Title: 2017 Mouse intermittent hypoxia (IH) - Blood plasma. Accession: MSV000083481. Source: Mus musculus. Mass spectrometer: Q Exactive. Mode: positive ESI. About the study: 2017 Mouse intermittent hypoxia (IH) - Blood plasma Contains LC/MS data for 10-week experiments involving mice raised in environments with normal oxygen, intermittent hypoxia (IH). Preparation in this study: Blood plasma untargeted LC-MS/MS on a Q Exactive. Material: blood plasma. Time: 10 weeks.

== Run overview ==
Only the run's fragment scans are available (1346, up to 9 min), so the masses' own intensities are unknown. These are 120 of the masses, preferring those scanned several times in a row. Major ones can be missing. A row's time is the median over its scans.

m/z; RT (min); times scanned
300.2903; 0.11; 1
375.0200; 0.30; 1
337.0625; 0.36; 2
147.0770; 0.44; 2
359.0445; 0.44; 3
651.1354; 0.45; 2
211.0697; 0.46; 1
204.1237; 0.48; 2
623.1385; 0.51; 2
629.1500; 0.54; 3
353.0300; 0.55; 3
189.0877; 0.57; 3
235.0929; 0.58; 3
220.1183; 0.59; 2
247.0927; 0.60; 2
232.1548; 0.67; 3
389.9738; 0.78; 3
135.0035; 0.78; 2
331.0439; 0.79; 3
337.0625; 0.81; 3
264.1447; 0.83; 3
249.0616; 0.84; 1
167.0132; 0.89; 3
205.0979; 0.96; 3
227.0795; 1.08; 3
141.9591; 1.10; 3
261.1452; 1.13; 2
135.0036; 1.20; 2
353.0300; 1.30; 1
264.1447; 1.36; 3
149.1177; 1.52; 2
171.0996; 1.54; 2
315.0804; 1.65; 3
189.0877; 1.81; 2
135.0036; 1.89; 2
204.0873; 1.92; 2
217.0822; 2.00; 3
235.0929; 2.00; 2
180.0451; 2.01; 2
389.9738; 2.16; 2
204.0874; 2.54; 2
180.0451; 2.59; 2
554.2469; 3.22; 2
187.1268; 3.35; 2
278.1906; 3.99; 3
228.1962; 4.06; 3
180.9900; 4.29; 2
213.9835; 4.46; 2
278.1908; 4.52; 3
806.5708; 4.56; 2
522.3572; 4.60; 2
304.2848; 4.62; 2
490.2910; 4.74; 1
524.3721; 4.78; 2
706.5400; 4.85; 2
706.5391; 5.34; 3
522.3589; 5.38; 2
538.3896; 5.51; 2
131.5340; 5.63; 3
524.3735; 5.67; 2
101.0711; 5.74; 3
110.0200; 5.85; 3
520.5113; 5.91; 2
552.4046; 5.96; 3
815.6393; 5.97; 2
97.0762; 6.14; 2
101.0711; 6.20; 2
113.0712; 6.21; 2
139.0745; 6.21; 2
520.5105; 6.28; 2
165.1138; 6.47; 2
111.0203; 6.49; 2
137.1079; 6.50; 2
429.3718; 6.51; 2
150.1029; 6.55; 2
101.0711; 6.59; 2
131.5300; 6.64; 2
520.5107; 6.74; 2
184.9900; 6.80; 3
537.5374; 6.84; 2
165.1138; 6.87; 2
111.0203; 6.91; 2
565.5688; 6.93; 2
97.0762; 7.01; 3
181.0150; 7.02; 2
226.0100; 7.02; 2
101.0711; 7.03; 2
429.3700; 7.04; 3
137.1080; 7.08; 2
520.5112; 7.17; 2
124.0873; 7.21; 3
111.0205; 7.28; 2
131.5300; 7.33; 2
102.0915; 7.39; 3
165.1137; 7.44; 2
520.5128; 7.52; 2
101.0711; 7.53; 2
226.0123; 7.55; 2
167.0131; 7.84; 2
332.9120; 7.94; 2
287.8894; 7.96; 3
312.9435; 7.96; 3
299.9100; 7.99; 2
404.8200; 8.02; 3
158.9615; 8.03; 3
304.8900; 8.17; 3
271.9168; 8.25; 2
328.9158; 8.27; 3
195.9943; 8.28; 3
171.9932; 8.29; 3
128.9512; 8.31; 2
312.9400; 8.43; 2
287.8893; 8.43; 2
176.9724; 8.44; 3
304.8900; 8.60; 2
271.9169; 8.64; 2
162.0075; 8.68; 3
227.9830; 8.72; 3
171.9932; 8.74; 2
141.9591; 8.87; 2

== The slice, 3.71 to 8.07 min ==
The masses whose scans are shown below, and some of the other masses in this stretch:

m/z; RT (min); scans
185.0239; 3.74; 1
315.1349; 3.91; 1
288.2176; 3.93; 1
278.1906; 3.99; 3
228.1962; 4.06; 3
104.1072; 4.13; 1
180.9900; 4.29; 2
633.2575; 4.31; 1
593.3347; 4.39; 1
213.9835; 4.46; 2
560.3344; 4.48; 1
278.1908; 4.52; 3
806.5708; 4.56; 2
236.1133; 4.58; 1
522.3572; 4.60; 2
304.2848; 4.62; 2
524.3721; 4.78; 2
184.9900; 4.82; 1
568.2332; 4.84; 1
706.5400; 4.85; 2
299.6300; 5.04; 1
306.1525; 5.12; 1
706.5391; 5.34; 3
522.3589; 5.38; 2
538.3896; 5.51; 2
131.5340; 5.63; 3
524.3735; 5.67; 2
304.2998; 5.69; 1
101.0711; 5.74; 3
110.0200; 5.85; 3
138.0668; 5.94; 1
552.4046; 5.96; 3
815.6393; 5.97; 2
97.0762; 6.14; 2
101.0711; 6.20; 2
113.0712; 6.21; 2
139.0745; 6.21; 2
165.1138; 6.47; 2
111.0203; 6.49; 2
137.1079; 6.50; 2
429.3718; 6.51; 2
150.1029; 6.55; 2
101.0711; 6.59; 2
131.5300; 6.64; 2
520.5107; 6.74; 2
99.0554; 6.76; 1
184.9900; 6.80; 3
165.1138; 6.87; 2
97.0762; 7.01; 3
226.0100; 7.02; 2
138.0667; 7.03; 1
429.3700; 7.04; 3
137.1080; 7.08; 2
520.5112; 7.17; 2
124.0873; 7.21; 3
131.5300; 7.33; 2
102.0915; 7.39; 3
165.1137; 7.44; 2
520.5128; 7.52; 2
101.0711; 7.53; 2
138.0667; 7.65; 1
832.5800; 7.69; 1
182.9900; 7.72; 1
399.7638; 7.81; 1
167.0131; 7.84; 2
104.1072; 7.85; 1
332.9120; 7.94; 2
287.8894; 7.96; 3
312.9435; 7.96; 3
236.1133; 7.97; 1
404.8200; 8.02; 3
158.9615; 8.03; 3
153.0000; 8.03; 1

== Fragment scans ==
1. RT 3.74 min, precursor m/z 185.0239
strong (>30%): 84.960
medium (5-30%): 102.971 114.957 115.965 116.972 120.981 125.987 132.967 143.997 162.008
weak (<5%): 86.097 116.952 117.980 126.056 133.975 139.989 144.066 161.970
Likely inorganic or metal-containing ion. Confidence 0.80.

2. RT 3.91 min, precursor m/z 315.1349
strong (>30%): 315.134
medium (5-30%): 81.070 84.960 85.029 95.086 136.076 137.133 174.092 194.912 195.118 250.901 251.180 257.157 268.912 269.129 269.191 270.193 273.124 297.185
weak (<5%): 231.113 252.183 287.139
Neutral losses: C2H2O to 273.124, CH2O2 to 269.129. By mass alone: 137.133 C10H17+, 136.076 C8H10NO+, 95.086 C7H11+, 85.029 C4H5O2+, 81.070 C6H9+.

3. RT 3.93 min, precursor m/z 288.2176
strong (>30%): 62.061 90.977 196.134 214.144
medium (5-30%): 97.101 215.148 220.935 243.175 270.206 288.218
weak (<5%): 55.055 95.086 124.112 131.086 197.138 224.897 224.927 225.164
Composition C15H30NO4+; not identified further. Much of the strong signal is not assigned to this ion.

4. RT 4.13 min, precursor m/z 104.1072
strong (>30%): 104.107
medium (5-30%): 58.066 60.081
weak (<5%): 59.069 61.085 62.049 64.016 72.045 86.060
Tentatively Choline, C[N+](C)(C)CCO or a related isomer (C5H14NO, [M]+). Confidence 0.66. Class: Organonitrogen compounds.
Ranked candidates for C5H14NO [M]+: Choline, C[N+](C)(C)CCO (46%); not listed (54%)
Peak formulas, by exact mass: 58.066 = C3H8N+ (C2H6O lost); 60.081 = C3H10N+ (C2H4O lost); 104.107 = precursor

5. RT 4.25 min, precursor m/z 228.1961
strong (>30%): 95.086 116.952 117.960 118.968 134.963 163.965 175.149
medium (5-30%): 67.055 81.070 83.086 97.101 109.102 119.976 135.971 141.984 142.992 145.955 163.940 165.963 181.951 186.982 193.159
Ion formula probably C13H26NO2+. Much of the strong signal is not assigned to this ion.

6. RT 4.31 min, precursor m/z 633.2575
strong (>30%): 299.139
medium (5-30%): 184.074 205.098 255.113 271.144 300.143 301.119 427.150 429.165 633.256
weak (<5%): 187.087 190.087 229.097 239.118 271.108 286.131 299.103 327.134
Ion formula probably C33H37N4O9+. Confidence 0.54.
Peak formulas, by exact mass: 205.098 = C11H13N2O2+; 239.118 = C15H15N2O+; 255.113 = C15H15N2O2+; 271.144 = C16H19N2O2+; 299.139 = C17H19N2O3+; 301.119 = C16H17N2O4+; 427.150 = C22H23N2O7+; 429.165 = C22H25N2O7+; 633.256 = precursor

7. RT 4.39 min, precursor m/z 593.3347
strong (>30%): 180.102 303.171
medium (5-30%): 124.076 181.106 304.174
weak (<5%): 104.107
[M+H]+ of C33H44N4O6; best candidate, uncertain: Urobilinogen, CCC1=C(C)C(Cc2[nH]c(Cc3[nH]c(CC4NC(=O)C(C)=C4CC)c(C)c3CCC(=O)O)c(CCC(=O)O)c2C)NC1=O. Confidence 0.65. Class: Tetrapyrroles and derivatives.
Ranked candidates for C33H44N4O6 [M+H]+: Urobilinogen, CCC1=C(C)C(Cc2[nH]c(Cc3[nH]c(CC4NC(=O)C(C)=C4CC)c(C)c3CCC(=O)O)c(CCC(=O)O)c2C)NC1=O (65%); CCC1=C(C)C(Cc2[nH]c(Cc3[nH]c(CC4NC(=O)C(CC)=C4C)c(C)c3CCC(=O)O)c(CCC(=O)O)c2C)NC1=O (6%); not listed (29%)
Peak formulas, by exact mass: 124.076 = C7H10NO+; 180.102 = C10H14NO2+; 303.171 = C17H23N2O3+

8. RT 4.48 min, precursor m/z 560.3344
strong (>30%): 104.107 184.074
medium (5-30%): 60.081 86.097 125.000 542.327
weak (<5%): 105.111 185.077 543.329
C28H51NO8P+; most likely C28H50NO8P as [M+H]+. No structure assigned. Confidence 0.98. Class: Glycerophospholipids.
Peak formulas, by exact mass: 60.081 = C3H10N+; 86.097 = C5H12N+; 104.107 = C5H14NO+; 125.000 = C2H6O4P+; 184.074 = C5H15NO4P+; 542.327 = C28H49NO7P+ (H2O lost)

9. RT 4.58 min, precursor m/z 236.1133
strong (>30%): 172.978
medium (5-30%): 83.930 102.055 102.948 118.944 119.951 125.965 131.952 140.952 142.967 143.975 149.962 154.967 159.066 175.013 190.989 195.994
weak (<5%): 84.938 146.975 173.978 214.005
Composition C9H18NO6+; not identified further. Much of the strong signal is not assigned to this ion.

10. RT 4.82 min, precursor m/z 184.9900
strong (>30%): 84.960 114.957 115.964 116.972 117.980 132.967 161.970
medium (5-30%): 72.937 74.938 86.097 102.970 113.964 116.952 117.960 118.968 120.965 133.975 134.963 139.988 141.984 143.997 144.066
Likely inorganic or metal-containing ion. Confidence 0.80.

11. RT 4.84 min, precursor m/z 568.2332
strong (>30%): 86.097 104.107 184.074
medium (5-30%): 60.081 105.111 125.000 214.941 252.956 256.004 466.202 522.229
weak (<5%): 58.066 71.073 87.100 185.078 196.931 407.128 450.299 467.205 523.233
Neutral losses: CH2O2 to 522.229. By mass alone: 104.107 C5H14NO+, 86.097 C5H12N+, 60.081 C3H10N+.

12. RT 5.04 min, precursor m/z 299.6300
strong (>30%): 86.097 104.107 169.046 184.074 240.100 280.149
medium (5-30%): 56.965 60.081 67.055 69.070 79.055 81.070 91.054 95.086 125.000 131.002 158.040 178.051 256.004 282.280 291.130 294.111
By mass alone: 95.086 C7H11+, 91.054 C7H7+, 86.097 C5H12N+, 81.070 C6H9+, 79.055 C6H7+, 69.070 C5H9+, 67.055 C5H7+, 60.081 C3H10N+.

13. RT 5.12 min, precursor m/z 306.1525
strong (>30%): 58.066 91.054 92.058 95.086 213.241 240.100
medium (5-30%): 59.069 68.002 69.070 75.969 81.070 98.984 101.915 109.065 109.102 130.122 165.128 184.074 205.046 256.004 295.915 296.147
By mass alone: 109.102 C8H13+, 109.065 C7H9O+, 95.086 C7H11+, 91.054 C7H7+, 81.070 C6H9+, 69.070 C5H9+, 58.066 C3H8N+.

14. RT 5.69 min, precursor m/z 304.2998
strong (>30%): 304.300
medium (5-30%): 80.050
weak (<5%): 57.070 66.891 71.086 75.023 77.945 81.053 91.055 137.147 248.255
Likely Cetylpyridinium, CCCCCCCCCCCCCCCC[n+]1ccccc1 or a close isomer (C21H38N, [M]+). Confidence 0.84. Class: Pyridines and derivatives. A better scan would help confirm this.
Peak formulas, by exact mass: 57.070 = C4H9+; 80.050 = C5H6N+; 91.055 = C7H7+; 304.300 = precursor

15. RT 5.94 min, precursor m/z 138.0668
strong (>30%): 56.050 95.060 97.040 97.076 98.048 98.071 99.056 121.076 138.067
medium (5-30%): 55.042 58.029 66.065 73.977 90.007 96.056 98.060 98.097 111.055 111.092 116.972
Ion formula probably C6H8N3O+. This spectrum alone may not be enough to confirm it. Confidence 0.81.
Peak formulas, by exact mass: 56.050 = C3H6N+ (C3H2N2O lost); 58.029 = C2H4NO+ (C4H4N2 lost); 95.060 = C5H7N2+ (HNCO lost); 96.056 = C4H6N3+ (C2H2O lost); 97.040 = C4H5N2O+ (C2H3N lost); 98.060 = C5H8NO+ (CN2 lost); 99.056 = C4H7N2O+ (C2HN lost); 111.055 = C5H7N2O+ (HCN lost); 138.067 = precursor

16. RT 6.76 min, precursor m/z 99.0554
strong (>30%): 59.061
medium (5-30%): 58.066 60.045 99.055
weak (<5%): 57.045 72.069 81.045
C4H7N2O+; most likely C4H6N2O as [M+H]+. No structure assigned. Confidence 0.72.
Peak formulas, by exact mass: 60.045 = C2H6NO+ (C2HN lost); 81.045 = C4H5N2+ (H2O lost); 99.055 = precursor

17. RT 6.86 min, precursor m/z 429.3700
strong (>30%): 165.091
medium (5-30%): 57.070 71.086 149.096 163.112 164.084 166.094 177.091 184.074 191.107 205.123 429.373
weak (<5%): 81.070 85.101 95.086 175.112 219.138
Tentative formulas, best first: C24H49N2O4+ 0.68. Top candidate: [M+H]+ of C24H48N2O4. Assuming C24H49N2O4+: assigned product ions: 219.138 C14H19O2+, 205.123 C13H17O2+, 191.107 C12H15O2+, 177.091 C11H13O2+, 165.091 C10H13O2+, 163.112 C11H15O+, 149.096 C10H13O+, 85.101 C6H13+, 71.086 C5H11+, 57.070 C4H9+.

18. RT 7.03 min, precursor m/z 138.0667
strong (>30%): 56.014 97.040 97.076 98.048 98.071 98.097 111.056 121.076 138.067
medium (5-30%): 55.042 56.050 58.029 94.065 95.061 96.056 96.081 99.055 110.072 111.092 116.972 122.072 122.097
Ion formula probably C6H8N3O+. This spectrum alone may not be enough to confirm it. Confidence 0.57.
Peak formulas, by exact mass: 56.014 = C2H2NO+ (C4H6N2 lost); 56.050 = C3H6N+ (C3H2N2O lost); 58.029 = C2H4NO+ (C4H4N2 lost); 95.061 = C5H7N2+ (HNCO lost); 96.056 = C4H6N3+ (C2H2O lost); 97.040 = C4H5N2O+ (C2H3N lost); 99.055 = C4H7N2O+ (C2HN lost); 110.072 = C5H8N3+ (CO lost); 111.056 = C5H7N2O+ (HCN lost); 138.067 = precursor

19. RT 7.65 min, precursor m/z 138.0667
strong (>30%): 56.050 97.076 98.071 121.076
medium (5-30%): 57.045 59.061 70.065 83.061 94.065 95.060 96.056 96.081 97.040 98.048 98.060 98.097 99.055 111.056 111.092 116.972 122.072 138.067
Ion formula probably C6H8N3O+. This spectrum alone may not be enough to confirm it.

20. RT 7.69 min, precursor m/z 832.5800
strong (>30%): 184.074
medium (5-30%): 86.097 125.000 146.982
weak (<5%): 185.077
Ion formula probably C46H84NNaO8P+. Another ion of the same compound would help confirm this. Confidence 0.76.
Peak formulas, by exact mass: 86.097 = C5H12N+; 146.982 = C2H5NaO4P+

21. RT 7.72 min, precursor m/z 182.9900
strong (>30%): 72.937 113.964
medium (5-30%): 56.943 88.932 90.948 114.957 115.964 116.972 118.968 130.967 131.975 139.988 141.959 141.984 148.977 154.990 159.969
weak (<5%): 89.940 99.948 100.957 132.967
Likely inorganic or metal-containing ion. Confidence 0.80.

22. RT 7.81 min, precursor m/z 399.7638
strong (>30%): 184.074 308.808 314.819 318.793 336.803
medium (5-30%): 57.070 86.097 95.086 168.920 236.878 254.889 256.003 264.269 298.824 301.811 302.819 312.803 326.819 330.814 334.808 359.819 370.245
Likely inorganic or metal-containing ion. Confidence 0.65.

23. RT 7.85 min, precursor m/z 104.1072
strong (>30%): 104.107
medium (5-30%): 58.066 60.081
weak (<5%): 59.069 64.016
Tentatively Choline, C[N+](C)(C)CCO or a related isomer (C5H14NO, [M]+). Confidence 0.62. Class: Organonitrogen compounds.
Ranked candidates for C5H14NO [M]+: Choline, C[N+](C)(C)CCO (46%); not listed (54%)
Peak formulas, by exact mass: 58.066 = C3H8N+ (C2H6O lost); 60.081 = C3H10N+ (C2H4O lost); 104.107 = precursor

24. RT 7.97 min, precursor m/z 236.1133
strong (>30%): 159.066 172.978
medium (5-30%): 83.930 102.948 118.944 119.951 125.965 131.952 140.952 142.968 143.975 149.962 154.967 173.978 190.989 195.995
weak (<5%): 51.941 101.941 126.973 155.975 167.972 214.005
Composition C9H18NO6+; not identified further. Much of the strong signal is not assigned to this ion.

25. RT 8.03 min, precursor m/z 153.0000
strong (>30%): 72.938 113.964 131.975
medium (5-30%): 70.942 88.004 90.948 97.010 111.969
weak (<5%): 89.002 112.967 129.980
Likely inorganic or metal-containing ion. Confidence 0.80.

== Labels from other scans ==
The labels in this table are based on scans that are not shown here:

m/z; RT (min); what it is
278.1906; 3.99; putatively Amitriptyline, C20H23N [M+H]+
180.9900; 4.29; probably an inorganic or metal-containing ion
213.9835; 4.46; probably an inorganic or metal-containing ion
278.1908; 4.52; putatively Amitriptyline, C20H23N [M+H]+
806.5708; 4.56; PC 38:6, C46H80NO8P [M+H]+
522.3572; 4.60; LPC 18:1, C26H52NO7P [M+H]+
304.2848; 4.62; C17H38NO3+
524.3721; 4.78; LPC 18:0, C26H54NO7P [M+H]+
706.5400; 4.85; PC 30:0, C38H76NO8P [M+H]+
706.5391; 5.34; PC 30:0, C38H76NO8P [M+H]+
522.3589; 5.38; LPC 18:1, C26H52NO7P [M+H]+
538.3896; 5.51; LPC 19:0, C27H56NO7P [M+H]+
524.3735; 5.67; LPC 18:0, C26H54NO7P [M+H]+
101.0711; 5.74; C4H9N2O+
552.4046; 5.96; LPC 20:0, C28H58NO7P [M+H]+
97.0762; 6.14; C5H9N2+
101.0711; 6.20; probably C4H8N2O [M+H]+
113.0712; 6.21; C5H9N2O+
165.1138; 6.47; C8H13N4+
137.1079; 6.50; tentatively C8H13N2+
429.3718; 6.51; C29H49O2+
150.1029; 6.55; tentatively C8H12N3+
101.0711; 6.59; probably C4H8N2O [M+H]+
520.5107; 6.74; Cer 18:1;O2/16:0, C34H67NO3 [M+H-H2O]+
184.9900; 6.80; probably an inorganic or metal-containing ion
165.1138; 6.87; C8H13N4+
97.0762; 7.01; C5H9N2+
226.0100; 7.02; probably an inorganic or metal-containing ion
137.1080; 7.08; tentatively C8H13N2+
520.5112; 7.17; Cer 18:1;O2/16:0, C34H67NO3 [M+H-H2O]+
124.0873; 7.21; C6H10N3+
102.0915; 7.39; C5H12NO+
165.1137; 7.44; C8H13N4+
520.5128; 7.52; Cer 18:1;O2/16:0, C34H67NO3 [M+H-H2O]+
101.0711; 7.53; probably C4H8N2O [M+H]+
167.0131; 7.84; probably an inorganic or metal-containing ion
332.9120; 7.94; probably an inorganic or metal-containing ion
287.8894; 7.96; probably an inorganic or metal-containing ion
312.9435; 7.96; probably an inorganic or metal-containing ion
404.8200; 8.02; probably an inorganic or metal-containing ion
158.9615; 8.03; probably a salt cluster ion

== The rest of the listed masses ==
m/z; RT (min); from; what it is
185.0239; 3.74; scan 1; probably an inorganic or metal-containing ion
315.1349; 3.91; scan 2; not assigned
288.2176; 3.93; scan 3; probably C15H30NO4+ (the spectrum may be mixed)
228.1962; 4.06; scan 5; tentatively C13H26NO2+ (the spectrum may be mixed)
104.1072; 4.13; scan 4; tentatively Choline or an isomer, C5H14NO [M]+
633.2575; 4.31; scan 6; tentatively C33H37N4O9+
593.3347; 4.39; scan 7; tentatively Urobilinogen, C33H44N4O6 [M+H]+
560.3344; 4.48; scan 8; probably C28H50NO8P [M+H]+
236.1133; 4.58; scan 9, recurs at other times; probably C9H18NO6+ (the spectrum may be mixed) (perhaps background, or a peak's tail)
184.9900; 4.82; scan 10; probably an inorganic or metal-containing ion
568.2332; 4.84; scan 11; not assigned
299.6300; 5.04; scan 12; not assigned
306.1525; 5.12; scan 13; not assigned
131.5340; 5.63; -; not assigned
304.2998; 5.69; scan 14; likely Cetylpyridinium or an isomer, C21H38N [M]+, usually a lab contaminant
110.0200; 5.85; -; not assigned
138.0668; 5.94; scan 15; tentatively C6H8N3O+
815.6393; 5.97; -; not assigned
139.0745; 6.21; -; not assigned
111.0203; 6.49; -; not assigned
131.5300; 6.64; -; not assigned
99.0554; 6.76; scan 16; probably C4H6N2O [M+H]+
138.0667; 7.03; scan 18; tentatively C6H8N3O+
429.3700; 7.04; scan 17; not assigned
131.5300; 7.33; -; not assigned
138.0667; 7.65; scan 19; tentatively C6H8N3O+
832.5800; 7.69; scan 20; tentatively C46H84NNaO8P+
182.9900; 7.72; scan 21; probably an inorganic or metal-containing ion
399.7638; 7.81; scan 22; probably an inorganic or metal-containing ion
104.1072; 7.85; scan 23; tentatively Choline or an isomer, C5H14NO [M]+
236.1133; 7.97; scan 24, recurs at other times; probably C9H18NO6+ (the spectrum may be mixed) (perhaps background, or a peak's tail)
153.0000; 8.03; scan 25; probably an inorganic or metal-containing ion